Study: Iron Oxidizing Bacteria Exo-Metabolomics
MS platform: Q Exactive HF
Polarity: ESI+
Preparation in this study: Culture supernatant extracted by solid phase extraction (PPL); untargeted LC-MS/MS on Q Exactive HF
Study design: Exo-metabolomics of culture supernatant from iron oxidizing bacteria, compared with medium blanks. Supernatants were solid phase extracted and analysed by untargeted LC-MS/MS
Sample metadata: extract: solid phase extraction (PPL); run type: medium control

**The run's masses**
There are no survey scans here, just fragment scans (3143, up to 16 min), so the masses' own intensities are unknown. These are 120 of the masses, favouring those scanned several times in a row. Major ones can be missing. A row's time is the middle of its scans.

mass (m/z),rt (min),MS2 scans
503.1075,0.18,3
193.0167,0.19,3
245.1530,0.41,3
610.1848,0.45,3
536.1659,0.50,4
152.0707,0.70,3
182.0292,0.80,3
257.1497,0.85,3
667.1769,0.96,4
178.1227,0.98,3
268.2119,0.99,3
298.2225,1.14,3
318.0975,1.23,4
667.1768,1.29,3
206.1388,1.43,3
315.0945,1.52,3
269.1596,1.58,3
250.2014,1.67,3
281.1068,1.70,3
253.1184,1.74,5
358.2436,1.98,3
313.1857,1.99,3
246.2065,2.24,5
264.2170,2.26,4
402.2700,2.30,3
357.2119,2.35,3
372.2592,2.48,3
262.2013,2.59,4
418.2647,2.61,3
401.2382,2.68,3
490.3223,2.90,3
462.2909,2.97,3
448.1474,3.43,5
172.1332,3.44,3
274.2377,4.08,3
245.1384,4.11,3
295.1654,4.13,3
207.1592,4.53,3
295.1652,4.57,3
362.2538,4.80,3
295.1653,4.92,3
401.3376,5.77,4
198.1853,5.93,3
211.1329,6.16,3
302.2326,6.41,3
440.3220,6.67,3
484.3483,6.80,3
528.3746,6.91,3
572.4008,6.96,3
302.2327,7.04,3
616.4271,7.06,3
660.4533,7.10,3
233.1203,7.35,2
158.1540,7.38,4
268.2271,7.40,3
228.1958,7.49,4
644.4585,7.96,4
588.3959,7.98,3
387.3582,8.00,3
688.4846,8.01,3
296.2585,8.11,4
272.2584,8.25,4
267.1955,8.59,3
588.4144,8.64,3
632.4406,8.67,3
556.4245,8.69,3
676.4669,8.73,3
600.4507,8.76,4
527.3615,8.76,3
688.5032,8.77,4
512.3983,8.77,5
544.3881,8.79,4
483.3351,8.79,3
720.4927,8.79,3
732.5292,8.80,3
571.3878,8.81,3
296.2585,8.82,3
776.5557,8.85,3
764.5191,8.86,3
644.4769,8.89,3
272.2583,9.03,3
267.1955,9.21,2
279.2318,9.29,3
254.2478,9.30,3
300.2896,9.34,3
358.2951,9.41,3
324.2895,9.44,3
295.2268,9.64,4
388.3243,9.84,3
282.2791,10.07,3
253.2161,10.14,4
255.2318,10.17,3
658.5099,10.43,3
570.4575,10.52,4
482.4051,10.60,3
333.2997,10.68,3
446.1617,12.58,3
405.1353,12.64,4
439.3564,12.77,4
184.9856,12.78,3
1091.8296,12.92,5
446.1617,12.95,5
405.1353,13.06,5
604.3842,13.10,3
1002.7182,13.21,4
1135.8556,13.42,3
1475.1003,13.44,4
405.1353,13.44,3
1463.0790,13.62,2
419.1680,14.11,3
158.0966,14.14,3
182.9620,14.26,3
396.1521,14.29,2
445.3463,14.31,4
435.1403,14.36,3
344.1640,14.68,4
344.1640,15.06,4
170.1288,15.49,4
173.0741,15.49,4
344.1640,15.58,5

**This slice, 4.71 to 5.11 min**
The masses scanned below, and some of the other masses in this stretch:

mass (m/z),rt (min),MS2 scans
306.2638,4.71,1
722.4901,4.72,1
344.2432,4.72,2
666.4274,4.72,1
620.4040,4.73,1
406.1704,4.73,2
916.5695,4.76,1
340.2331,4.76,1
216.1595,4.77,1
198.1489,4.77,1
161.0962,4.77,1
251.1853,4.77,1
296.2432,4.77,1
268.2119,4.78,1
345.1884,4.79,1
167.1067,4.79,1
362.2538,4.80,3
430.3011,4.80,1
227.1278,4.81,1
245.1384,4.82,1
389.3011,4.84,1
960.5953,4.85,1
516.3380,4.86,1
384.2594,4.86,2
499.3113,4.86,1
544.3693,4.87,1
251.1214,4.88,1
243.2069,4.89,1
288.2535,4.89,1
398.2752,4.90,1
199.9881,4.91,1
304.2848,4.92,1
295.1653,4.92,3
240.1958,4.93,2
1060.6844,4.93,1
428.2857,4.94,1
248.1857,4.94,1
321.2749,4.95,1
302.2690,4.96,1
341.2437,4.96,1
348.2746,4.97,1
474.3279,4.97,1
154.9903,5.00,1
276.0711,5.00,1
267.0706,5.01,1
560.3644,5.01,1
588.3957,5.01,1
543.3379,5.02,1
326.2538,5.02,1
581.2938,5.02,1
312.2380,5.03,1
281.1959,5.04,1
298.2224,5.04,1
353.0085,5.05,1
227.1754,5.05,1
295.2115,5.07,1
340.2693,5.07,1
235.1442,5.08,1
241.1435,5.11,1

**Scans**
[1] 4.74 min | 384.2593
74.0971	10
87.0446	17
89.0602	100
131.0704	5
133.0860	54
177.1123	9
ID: Likely formula C17H34O8 ([M+NH4]+, ion C17H38NO8+). Estimated probability 0.91. Likely class: Organooxygen compounds.
Fragment ions: 87.0446 = C4H7O2+; 89.0602 = C4H9O2+; 131.0704 = C6H11O3+; 133.0860 = C6H13O3+; 177.1123 = C8H17O4+
Possible structures for C17H34O8 [M+NH4]+ (probability): C=C(C)OCCOCCOCCOCCOCCOCCOCCO 0.20; CC1(C)OCCOCCOCCOCCOCCOCCOCCO1 (in silico) 0.15; not listed 0.65

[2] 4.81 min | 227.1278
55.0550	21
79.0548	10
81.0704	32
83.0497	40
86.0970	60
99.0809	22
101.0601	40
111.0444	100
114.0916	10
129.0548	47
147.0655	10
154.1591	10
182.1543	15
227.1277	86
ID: Precursor loses C6H10O4 to 81.0704. By mass alone: 147.0655 C6H11O4+, 129.0548 C6H9O3+, 111.0444 C6H7O2+, 101.0601 C5H9O2+, 99.0809 C6H11O+, 86.0970 C5H12N+, 83.0497 C5H7O+, 81.0704 C6H9+, 79.0548 C6H7+. No confident formula. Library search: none.

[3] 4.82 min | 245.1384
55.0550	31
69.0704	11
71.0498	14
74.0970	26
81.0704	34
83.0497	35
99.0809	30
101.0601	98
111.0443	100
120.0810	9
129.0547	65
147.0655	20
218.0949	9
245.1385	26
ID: Best ion formula, uncertain: C12H21O5+. Estimated probability 0.61.
Fragment ions: 55.0550 = C4H7+; 69.0704 = C5H9+; 71.0498 = C4H7O+; 81.0704 = C6H9+; 83.0497 = C5H7O+; 99.0809 = C6H11O+; 101.0601 = C5H9O2+; 111.0443 = C6H7O2+; 129.0547 = C6H9O3+; 147.0655 = C6H11O4+ (loss of C6H10O); 245.1385 = precursor

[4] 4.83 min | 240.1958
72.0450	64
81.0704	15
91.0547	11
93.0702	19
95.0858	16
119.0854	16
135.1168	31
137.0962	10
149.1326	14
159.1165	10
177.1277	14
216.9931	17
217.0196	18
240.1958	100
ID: Composition C14H26NO2+; not identified further. Estimated probability 0.96.
Fragment ions: 72.0450 = C3H6NO+; 81.0704 = C6H9+; 91.0547 = C7H7+; 93.0702 = C7H9+; 95.0858 = C7H11+; 119.0854 = C9H11+; 135.1168 = C10H15+; 137.0962 = C9H13O+; 149.1326 = C11H17+ (loss of C3H9NO2); 159.1165 = C12H15+; 177.1277 = C12H17O+; 240.1958 = precursor

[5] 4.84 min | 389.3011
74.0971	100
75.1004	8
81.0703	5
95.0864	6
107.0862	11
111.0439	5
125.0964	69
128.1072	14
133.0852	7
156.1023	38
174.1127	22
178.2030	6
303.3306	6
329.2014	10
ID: Formula candidates: C20H41N2O5+, score 0.74. The first would be C20H40N2O5 as [M+H]+. Assuming C20H41N2O5+: fragments: 174.1127 C8H16NO3+, 156.1023 C8H14NO2+, 128.1072 C7H14NO+, 125.0964 C8H13O+, 111.0439 C6H7O2+, 107.0862 C8H11+, 95.0864 C7H11+, 81.0703 C6H9+, 74.0971 C4H12N+. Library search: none.

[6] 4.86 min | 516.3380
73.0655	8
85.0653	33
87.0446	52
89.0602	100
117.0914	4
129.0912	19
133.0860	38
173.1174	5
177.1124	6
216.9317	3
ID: Best ion formula, uncertain: C23H50NO11+. Estimated probability 0.67.
Fragment ions: 73.0655 = C4H9O+; 85.0653 = C5H9O+; 87.0446 = C4H7O2+; 89.0602 = C4H9O2+; 117.0914 = C6H13O2+; 129.0912 = C7H13O2+; 133.0860 = C6H13O3+; 173.1174 = C9H17O3+; 177.1124 = C8H17O4+
Possible structures for C23H46O11 [M+NH4]+ (probability): C=CCOCCOCCOCCOCCOCCOCCOCCOCCOCCOCCO 0.13; C=C(C)OCCOCCOCCOCCOCCOCCOCCOCCOCCOCCO (in silico) 0.07; not listed 0.80

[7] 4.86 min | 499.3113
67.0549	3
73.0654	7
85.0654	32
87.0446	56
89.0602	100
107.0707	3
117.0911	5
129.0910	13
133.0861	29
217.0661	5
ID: Composition C23H47O11+; not identified further. Estimated probability 0.98. Likely class: Organooxygen compounds.
Fragment ions: 73.0654 = C4H9O+; 85.0654 = C5H9O+; 87.0446 = C4H7O2+; 89.0602 = C4H9O2+; 117.0911 = C6H13O2+; 129.0910 = C7H13O2+; 133.0861 = C6H13O3+

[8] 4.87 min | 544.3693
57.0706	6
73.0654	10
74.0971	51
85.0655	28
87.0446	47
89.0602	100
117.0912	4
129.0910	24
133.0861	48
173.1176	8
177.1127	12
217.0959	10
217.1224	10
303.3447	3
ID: Best ion formula, uncertain: C25H54NO11+. This spectrum alone may not be enough to confirm it. Estimated probability 0.70.
Fragment ions: 57.0706 = C4H9+; 73.0654 = C4H9O+; 85.0655 = C5H9O+; 87.0446 = C4H7O2+; 89.0602 = C4H9O2+; 129.0910 = C7H13O2+; 133.0861 = C6H13O3+; 173.1176 = C9H17O3+; 177.1127 = C8H17O4+; 217.1224 = C14H17O2+

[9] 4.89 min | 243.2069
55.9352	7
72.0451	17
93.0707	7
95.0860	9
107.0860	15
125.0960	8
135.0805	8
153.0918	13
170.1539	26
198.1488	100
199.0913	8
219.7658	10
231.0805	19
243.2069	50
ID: Likely formula C13H26N2O2 ([M+H]+, ion C13H27N2O2+). Estimated probability 0.91. Likely class: Fatty Acyls.
Fragment ions: 72.0451 = C3H6NO+; 93.0707 = C7H9+; 95.0860 = C7H11+; 107.0860 = C8H11+; 125.0960 = C8H13O+; 170.1539 = C10H20NO+ (loss of C3H7NO); 198.1488 = C11H20NO2+ (loss of C2H7N); 243.2069 = precursor
Possible structures for C13H26N2O2 [M+H]+ (probability): N,N,N',N'-tetramethylnonanediamide, CN(C)C(=O)CCCCCCCC(=O)N(C)C 0.41; not listed 0.59

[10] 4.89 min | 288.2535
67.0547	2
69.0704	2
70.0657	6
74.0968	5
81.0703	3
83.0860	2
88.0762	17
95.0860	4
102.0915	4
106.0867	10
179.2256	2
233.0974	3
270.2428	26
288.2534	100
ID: Composition C16H34NO3+; not identified further. Estimated probability 1.00.
Fragment ions: 67.0547 = C5H7+; 69.0704 = C5H9+; 70.0657 = C4H8N+; 74.0968 = C4H12N+; 81.0703 = C6H9+; 83.0860 = C6H11+; 88.0762 = C4H10NO+; 95.0860 = C7H11+; 102.0915 = C5H12NO+; 106.0867 = C4H12NO2+; 270.2428 = C16H32NO2+ (loss of H2O); 288.2534 = precursor

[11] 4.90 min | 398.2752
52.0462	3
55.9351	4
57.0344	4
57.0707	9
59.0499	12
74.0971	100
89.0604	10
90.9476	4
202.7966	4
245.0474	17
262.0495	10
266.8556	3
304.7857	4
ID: By mass alone: 89.0604 C4H9O2+, 74.0971 C4H12N+. Formula candidates: C18H40NO8+, score 0.17. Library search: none.

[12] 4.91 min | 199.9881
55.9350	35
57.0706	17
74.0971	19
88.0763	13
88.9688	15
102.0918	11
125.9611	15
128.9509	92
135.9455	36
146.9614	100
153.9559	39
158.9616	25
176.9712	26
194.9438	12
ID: Reads as inorganic or metal-containing ion. Estimated probability 0.80.

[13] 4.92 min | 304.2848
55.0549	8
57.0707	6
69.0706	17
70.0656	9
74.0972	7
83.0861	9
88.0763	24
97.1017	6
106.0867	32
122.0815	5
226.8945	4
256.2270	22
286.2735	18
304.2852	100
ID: Likely formula C17H37NO3 ([M+H]+, ion C17H38NO3+). Estimated probability 0.72.
Fragment ions: 55.0549 = C4H7+; 57.0707 = C4H9+; 69.0706 = C5H9+; 70.0656 = C4H8N+; 74.0972 = C4H12N+; 83.0861 = C6H11+; 88.0763 = C4H10NO+; 97.1017 = C7H13+; 106.0867 = C4H12NO2+; 122.0815 = C4H12NO3+; 256.2270 = C15H30NO2+; 304.2852 = precursor

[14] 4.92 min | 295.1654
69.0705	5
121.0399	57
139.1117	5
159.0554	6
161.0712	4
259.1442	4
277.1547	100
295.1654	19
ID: Likely formula C15H22N2O4 ([M+H]+, ion C15H23N2O4+). This scan alone may not settle the call. Estimated probability 0.80.
Fragment ions: 69.0705 = C5H9+; 121.0399 = C6H5N2O+; 139.1117 = C9H15O+; 159.0554 = C9H7N2O+; 277.1547 = C15H21N2O3+ (loss of H2O); 295.1654 = precursor

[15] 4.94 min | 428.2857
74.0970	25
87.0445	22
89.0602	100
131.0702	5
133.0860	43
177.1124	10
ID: Composition C19H42NO9+; not identified further. Estimated probability 0.95.
Fragment ions: 87.0445 = C4H7O2+; 89.0602 = C4H9O2+; 131.0702 = C6H11O3+; 133.0860 = C6H13O3+; 177.1124 = C8H17O4+

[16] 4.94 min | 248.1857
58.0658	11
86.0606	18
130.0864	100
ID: Likely formula C12H25NO4 ([M+H]+, ion C12H26NO4+). Estimated probability 0.97. Likely class: Carboxylic acids and derivatives.
Fragment ions: 58.0658 = C3H8N+; 86.0606 = C4H8NO+; 130.0864 = C6H12NO2+
Possible structures for C12H25NO4 [M+H]+ (probability): CCCCOCCOCCOCC(=O)N(C)C (in silico) 0.08; CCCCOCCOCCOCC(=O)NCC (in silico) 0.04; not listed 0.88

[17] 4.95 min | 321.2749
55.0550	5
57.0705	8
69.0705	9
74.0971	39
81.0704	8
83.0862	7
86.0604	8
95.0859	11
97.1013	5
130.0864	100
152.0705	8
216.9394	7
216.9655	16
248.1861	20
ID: By mass alone: 97.1013 C7H13+, 95.0859 C7H11+, 86.0604 C4H8NO+, 83.0862 C6H11+, 81.0704 C6H9+, 74.0971 C4H12N+, 69.0705 C5H9+, 57.0705 C4H9+. Formula candidates: C16H37N2O4+, score 0.38. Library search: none.

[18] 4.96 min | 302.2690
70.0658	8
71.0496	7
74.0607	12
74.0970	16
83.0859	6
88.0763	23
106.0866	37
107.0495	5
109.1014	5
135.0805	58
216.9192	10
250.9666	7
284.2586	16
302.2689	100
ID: Composition C17H36NO3+; not identified further. Estimated probability 0.99.
Fragment ions: 71.0496 = C4H7O+; 83.0859 = C6H11+; 107.0495 = C7H7O+; 109.1014 = C8H13+; 135.0805 = C9H11O+; 284.2586 = C17H34NO2+ (loss of H2O); 302.2689 = precursor

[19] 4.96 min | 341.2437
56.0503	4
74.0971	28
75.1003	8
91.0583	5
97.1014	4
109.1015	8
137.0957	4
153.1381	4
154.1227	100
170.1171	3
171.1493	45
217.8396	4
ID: Likely formula C18H32N2O4 ([M+H]+, ion C18H33N2O4+). Estimated probability 0.84.
Fragment ions: 56.0503 = C3H6N+; 74.0971 = C4H12N+; 109.1015 = C8H13+; 137.0957 = C9H13O+; 154.1227 = C9H16NO+; 171.1493 = C9H19N2O+

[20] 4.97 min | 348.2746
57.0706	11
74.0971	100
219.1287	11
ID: Best ion formula, uncertain: C18H38NO5+. Estimated probability 0.57.
Fragment ions: 57.0706 = C4H9+; 74.0971 = C4H12N+

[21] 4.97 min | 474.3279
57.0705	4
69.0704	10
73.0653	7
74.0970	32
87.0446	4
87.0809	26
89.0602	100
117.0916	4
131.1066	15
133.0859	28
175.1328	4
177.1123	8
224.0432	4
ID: Composition C21H48NO10+; not identified further. Estimated probability 1.00. Likely class: Organooxygen compounds.
Fragment ions: 69.0704 = C5H9+; 73.0653 = C4H9O+; 87.0809 = C5H11O+; 89.0602 = C4H9O2+; 117.0916 = C6H13O2+; 131.1066 = C7H15O2+; 133.0859 = C6H13O3+; 175.1328 = C9H19O3+; 177.1123 = C8H17O4+

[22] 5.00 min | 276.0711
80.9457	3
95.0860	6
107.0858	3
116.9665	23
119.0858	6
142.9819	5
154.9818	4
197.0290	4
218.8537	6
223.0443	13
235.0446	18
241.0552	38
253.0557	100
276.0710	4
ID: By mass alone: 119.0858 C9H11+, 95.0860 C7H11+. No confident formula. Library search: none.

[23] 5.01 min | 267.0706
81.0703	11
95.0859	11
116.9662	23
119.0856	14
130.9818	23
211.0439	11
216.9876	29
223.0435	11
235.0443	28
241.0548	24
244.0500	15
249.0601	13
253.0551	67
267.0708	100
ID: Precursor loses H2O to 249.0601, CH4O to 235.0443. By mass alone: 95.0859 C7H11+, 81.0703 C6H9+. No confident formula. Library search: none.

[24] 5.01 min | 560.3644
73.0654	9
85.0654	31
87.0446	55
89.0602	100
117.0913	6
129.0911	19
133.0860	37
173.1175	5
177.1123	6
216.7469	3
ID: Likely formula C25H50O12 ([M+NH4]+, ion C25H54NO12+). Estimated probability 0.94. Likely class: Organooxygen compounds.
Fragment ions: 73.0654 = C4H9O+; 85.0654 = C5H9O+; 87.0446 = C4H7O2+; 89.0602 = C4H9O2+; 117.0913 = C6H13O2+; 129.0911 = C7H13O2+; 133.0860 = C6H13O3+; 173.1175 = C9H17O3+; 177.1123 = C8H17O4+
Possible structures for C25H50O12 [M+NH4]+ (probability): C=CCOCCOCCOCCOCCOCCOCCOCCOCCOCCOCCOCCO 0.44; CC(C)(C)OC(=O)CCOCCOCCOCCOCCOCCOCCOCCOCCOCCO 0.05; C=C(C)OCCOCCOCCOCCOCCOCCOCCOCCOCCOCCOCCO (in silico) 0.03; not listed 0.48

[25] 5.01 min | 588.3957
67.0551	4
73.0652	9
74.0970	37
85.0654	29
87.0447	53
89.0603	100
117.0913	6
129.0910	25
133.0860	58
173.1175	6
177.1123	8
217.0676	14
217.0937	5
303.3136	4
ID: Best ion formula, uncertain: C27H58NO12+. This spectrum alone may not be enough to confirm it. Estimated probability 0.67.
Fragment ions: 73.0652 = C4H9O+; 85.0654 = C5H9O+; 87.0447 = C4H7O2+; 89.0603 = C4H9O2+; 117.0913 = C6H13O2+; 129.0910 = C7H13O2+; 133.0860 = C6H13O3+; 173.1175 = C9H17O3+; 177.1123 = C8H17O4+

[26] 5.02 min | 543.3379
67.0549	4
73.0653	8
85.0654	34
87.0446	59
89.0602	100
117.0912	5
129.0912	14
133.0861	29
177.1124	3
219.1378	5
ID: Elutes with scan 24, and the two masses fit one molecule, C25H50O12, as [M+NH4]+ there and [M+H]+ here. That would make the ion C25H51O12+.
Fragment ions: 73.0653 = C4H9O+; 85.0654 = C5H9O+; 87.0446 = C4H7O2+; 89.0602 = C4H9O2+; 117.0912 = C6H13O2+; 129.0912 = C7H13O2+; 133.0861 = C6H13O3+; 219.1378 = C14H19O2+

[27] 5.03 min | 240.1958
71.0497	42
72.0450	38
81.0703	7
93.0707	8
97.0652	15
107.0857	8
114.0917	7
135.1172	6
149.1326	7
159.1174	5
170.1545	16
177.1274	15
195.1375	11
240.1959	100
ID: Composition C14H26NO2+; not identified further. Estimated probability 0.97.
Fragment ions: 71.0497 = C4H7O+; 72.0450 = C3H6NO+; 81.0703 = C6H9+; 93.0707 = C7H9+; 97.0652 = C6H9O+; 107.0857 = C8H11+; 114.0917 = C6H12NO+; 135.1172 = C10H15+; 149.1326 = C11H17+ (loss of C3H9NO2); 159.1174 = C12H15+; 170.1545 = C10H20NO+ (loss of C4H6O); 177.1274 = C12H17O+; 240.1959 = precursor

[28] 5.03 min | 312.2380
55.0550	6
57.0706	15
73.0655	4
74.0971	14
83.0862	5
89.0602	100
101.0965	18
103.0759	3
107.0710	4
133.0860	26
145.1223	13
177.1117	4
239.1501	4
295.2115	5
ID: Likely 2-[2-[2-[2-(2-butoxyethoxy)ethoxy]ethoxy]ethoxy]ethanol, CCCCOCCOCCOCCOCCOCCO (C14H30O6, [M+NH4]+). Estimated probability 0.74. Likely class: Organooxygen compounds.
Fragment ions: 55.0550 = C4H7+; 57.0706 = C4H9+ from *CCCC; 73.0655 = C4H9O+ from *OCCCC; 83.0862 = C6H11+; 89.0602 = C4H9O2+ from *CCOCCO; 101.0965 = C6H13O+ from *CCOCCCC; 107.0710 = C4H11O3+ from *OCCOCCO; 133.0860 = C6H13O3+ from *CCOCCOCCO; 145.1223 = C8H17O2+ from *CCOCCOCCCC; 239.1501 = C10H23O6+ from *OCCOCCOCCOCCOCCO
Possible structures for C14H30O6 [M+NH4]+ (probability): 2-[2-[2-[2-(2-butoxyethoxy)ethoxy]ethoxy]ethoxy]ethanol, CCCCOCCOCCOCCOCCOCCO 0.74; not listed 0.26

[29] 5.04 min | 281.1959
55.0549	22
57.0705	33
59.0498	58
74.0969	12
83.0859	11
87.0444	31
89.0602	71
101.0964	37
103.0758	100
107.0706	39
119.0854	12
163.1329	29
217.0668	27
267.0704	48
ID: Likely formula C13H28O6 ([M+H]+, ion C13H29O6+). Estimated probability 0.84.
Fragment ions: 55.0549 = C4H7+; 57.0705 = C4H9+; 59.0498 = C3H7O+; 83.0859 = C6H11+; 87.0444 = C4H7O2+; 89.0602 = C4H9O2+; 101.0964 = C6H13O+; 103.0758 = C5H11O2+; 107.0706 = C4H11O3+; 119.0854 = C9H11+; 163.1329 = C8H19O3+

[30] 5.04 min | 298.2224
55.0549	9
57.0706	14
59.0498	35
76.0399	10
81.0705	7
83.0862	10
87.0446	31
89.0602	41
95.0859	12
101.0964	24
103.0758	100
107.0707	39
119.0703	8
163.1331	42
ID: Comes out with scan 29, and together they fit one molecule, C13H28O6, as [M+H]+ there and [M+NH4]+ here. The ion is then C13H32NO6+.
Fragment ions: 55.0549 = C4H7+; 57.0706 = C4H9+; 59.0498 = C3H7O+; 81.0705 = C6H9+; 83.0862 = C6H11+; 87.0446 = C4H7O2+; 89.0602 = C4H9O2+; 95.0859 = C7H11+; 101.0964 = C6H13O+; 103.0758 = C5H11O2+; 107.0707 = C4H11O3+; 119.0703 = C5H11O3+; 163.1331 = C8H19O3+

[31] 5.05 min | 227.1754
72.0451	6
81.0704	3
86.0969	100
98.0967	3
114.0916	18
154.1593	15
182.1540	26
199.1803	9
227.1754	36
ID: Composition C12H23N2O2+; not identified further. Estimated probability 1.00. Likely class: Carboxylic acids and derivatives.
Fragment ions: 72.0451 = C3H6NO+; 86.0969 = C5H12N+; 114.0916 = C6H12NO+; 154.1593 = C10H20N+ (loss of C2H3NO2); 182.1540 = C11H20NO+ (loss of CH3NO); 199.1803 = C11H23N2O+ (loss of CO); 227.1754 = precursor

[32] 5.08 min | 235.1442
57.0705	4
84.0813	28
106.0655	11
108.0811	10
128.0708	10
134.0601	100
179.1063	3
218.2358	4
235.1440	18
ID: Likely formula C13H18N2O2 ([M+H]+, ion C13H19N2O2+). Estimated probability 0.97. Likely class: Benzene and substituted derivatives.
Fragment ions: 84.0813 = C5H10N+; 106.0655 = C7H8N+; 108.0811 = C7H10N+; 128.0708 = C6H10NO2+; 134.0601 = C8H8NO+; 235.1440 = precursor
Possible structures for C13H18N2O2 [M+H]+ (probability): CN(C(=O)N1CCC(O)CC1)c1ccccc1 (in silico) 0.14; not listed 0.86

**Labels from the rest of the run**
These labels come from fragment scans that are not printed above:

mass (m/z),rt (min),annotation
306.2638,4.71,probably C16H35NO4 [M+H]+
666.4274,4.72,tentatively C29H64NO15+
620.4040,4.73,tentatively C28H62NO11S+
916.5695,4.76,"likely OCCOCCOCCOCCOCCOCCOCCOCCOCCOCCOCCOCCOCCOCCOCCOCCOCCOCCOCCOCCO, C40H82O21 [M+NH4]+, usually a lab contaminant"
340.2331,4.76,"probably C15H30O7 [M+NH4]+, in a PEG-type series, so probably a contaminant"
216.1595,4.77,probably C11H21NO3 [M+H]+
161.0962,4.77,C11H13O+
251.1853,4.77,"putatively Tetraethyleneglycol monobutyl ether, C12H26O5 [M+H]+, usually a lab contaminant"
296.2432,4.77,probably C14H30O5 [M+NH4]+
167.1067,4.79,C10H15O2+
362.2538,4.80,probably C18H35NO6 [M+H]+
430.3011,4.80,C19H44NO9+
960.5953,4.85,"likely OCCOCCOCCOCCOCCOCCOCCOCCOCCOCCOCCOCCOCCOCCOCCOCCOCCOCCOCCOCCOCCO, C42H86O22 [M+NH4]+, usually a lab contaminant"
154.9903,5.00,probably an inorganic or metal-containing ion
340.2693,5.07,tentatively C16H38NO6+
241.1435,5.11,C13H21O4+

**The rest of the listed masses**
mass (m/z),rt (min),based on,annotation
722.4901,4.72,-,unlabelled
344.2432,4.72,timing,probably [M+H-H2O]+ of the molecule that gives 362.2538 (C18H35NO6)
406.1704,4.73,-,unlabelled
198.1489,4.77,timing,probably [M+H-H2O]+ of the molecule that gives 216.1595 (C11H21NO3)
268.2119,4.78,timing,"probably [M+NH4]+ of the molecule that gives 251.1853 (putatively Tetraethyleneglycol monobutyl ether), usually a lab contaminant"
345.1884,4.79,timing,"probably [M+Na]+ of the molecule that gives 340.2331 (C15H30O7), in a PEG-type series, so probably a contaminant"
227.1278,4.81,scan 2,unlabelled
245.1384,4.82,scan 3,tentatively C12H21O5+
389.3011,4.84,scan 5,unlabelled
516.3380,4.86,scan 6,"tentatively C23H50NO11+, in a PEG-type series, so probably a contaminant"
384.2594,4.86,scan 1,"probably C17H34O8 [M+NH4]+, in a PEG-type series, so probably a contaminant"
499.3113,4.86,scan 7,"C23H47O11+, in a PEG-type series, so probably a contaminant"
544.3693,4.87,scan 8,"tentatively C25H54NO11+, in a PEG-type series, so probably a contaminant"
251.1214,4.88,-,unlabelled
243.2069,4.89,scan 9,probably C13H26N2O2 [M+H]+
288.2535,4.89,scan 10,C16H34NO3+
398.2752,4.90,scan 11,unlabelled
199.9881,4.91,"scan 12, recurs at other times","probably an inorganic or metal-containing ion (perhaps background, or a peak's tail)"
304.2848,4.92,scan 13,probably C17H37NO3 [M+H]+
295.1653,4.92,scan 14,probably C15H22N2O4 [M+H]+
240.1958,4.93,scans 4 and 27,C14H26NO2+
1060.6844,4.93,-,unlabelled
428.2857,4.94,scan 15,"C19H42NO9+, in a PEG-type series, so probably a contaminant"
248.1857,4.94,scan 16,probably C12H25NO4 [M+H]+
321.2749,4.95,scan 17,unlabelled
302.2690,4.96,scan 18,C17H36NO3+
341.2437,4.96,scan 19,probably C18H32N2O4 [M+H]+
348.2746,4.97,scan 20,tentatively C18H38NO5+
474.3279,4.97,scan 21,C21H48NO10+
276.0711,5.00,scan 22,unlabelled
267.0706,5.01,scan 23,unlabelled
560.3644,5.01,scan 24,"probably C25H50O12 [M+NH4]+, in a PEG-type series, so probably a contaminant"
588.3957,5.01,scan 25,"tentatively C27H58NO12+, in a PEG-type series, so probably a contaminant"
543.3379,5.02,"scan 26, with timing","probably [M+H]+ of the molecule that gives 560.3644 (C25H50O12), in a PEG-type series, so probably a contaminant"
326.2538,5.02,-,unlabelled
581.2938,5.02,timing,"probably [M+K]+ of the molecule that gives 560.3644 (C25H50O12), in a PEG-type series, so probably a contaminant"
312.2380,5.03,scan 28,"likely 2-[2-[2-[2-(2-butoxyethoxy)ethoxy]ethoxy]ethoxy]ethanol, C14H30O6 [M+NH4]+, usually a lab contaminant"
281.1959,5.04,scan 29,probably C13H28O6 [M+H]+
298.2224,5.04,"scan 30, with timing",probably [M+NH4]+ of the molecule that gives 281.1959 (C13H28O6)
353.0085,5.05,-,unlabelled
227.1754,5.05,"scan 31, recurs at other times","C12H23N2O2+ (perhaps background, or a peak's tail)"
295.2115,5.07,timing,"probably [M+H]+ of the molecule that gives 312.2380 (C14H30O6), usually a lab contaminant"
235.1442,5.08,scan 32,probably C13H18N2O2 [M+H]+

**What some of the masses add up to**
- At 4.76 min, 2 masses probably come from one molecule, C15H30O7, in a PEG-type series, so probably a contaminant: 340.2331 [M+NH4]+ and 345.1884 [M+Na]+.
- At 4.77 min, 2 masses probably come from one molecule, C11H21NO3: 216.1595 [M+H]+ and 198.1489 [M+H-H2O]+.
- At 4.77 min, 2 masses probably come from one molecule, putatively Tetraethyleneglycol monobutyl ether (C12H26O5), usually a lab contaminant: 251.1853 [M+H]+ and 268.2119 [M+NH4]+.
- At 4.80 min, 2 masses probably come from one molecule, C18H35NO6: 362.2538 [M+H]+ and 344.2432 [M+H-H2O]+.
- At 5.01 min, 3 masses probably come from one molecule, C25H50O12, in a PEG-type series, so probably a contaminant: 560.3644 [M+NH4]+, 543.3379 [M+H]+ and 581.2938 [M+K]+.
- At 5.03 min, 2 masses probably come from one molecule, likely 2-[2-[2-[2-(2-butoxyethoxy)ethoxy]ethoxy]ethoxy]ethanol (C14H30O6), usually a lab contaminant: 312.2380 [M+NH4]+ and 295.2115 [M+H]+.
- At 5.04 min, 2 masses probably come from one molecule, C13H28O6: 281.1959 [M+H]+ and 298.2224 [M+NH4]+.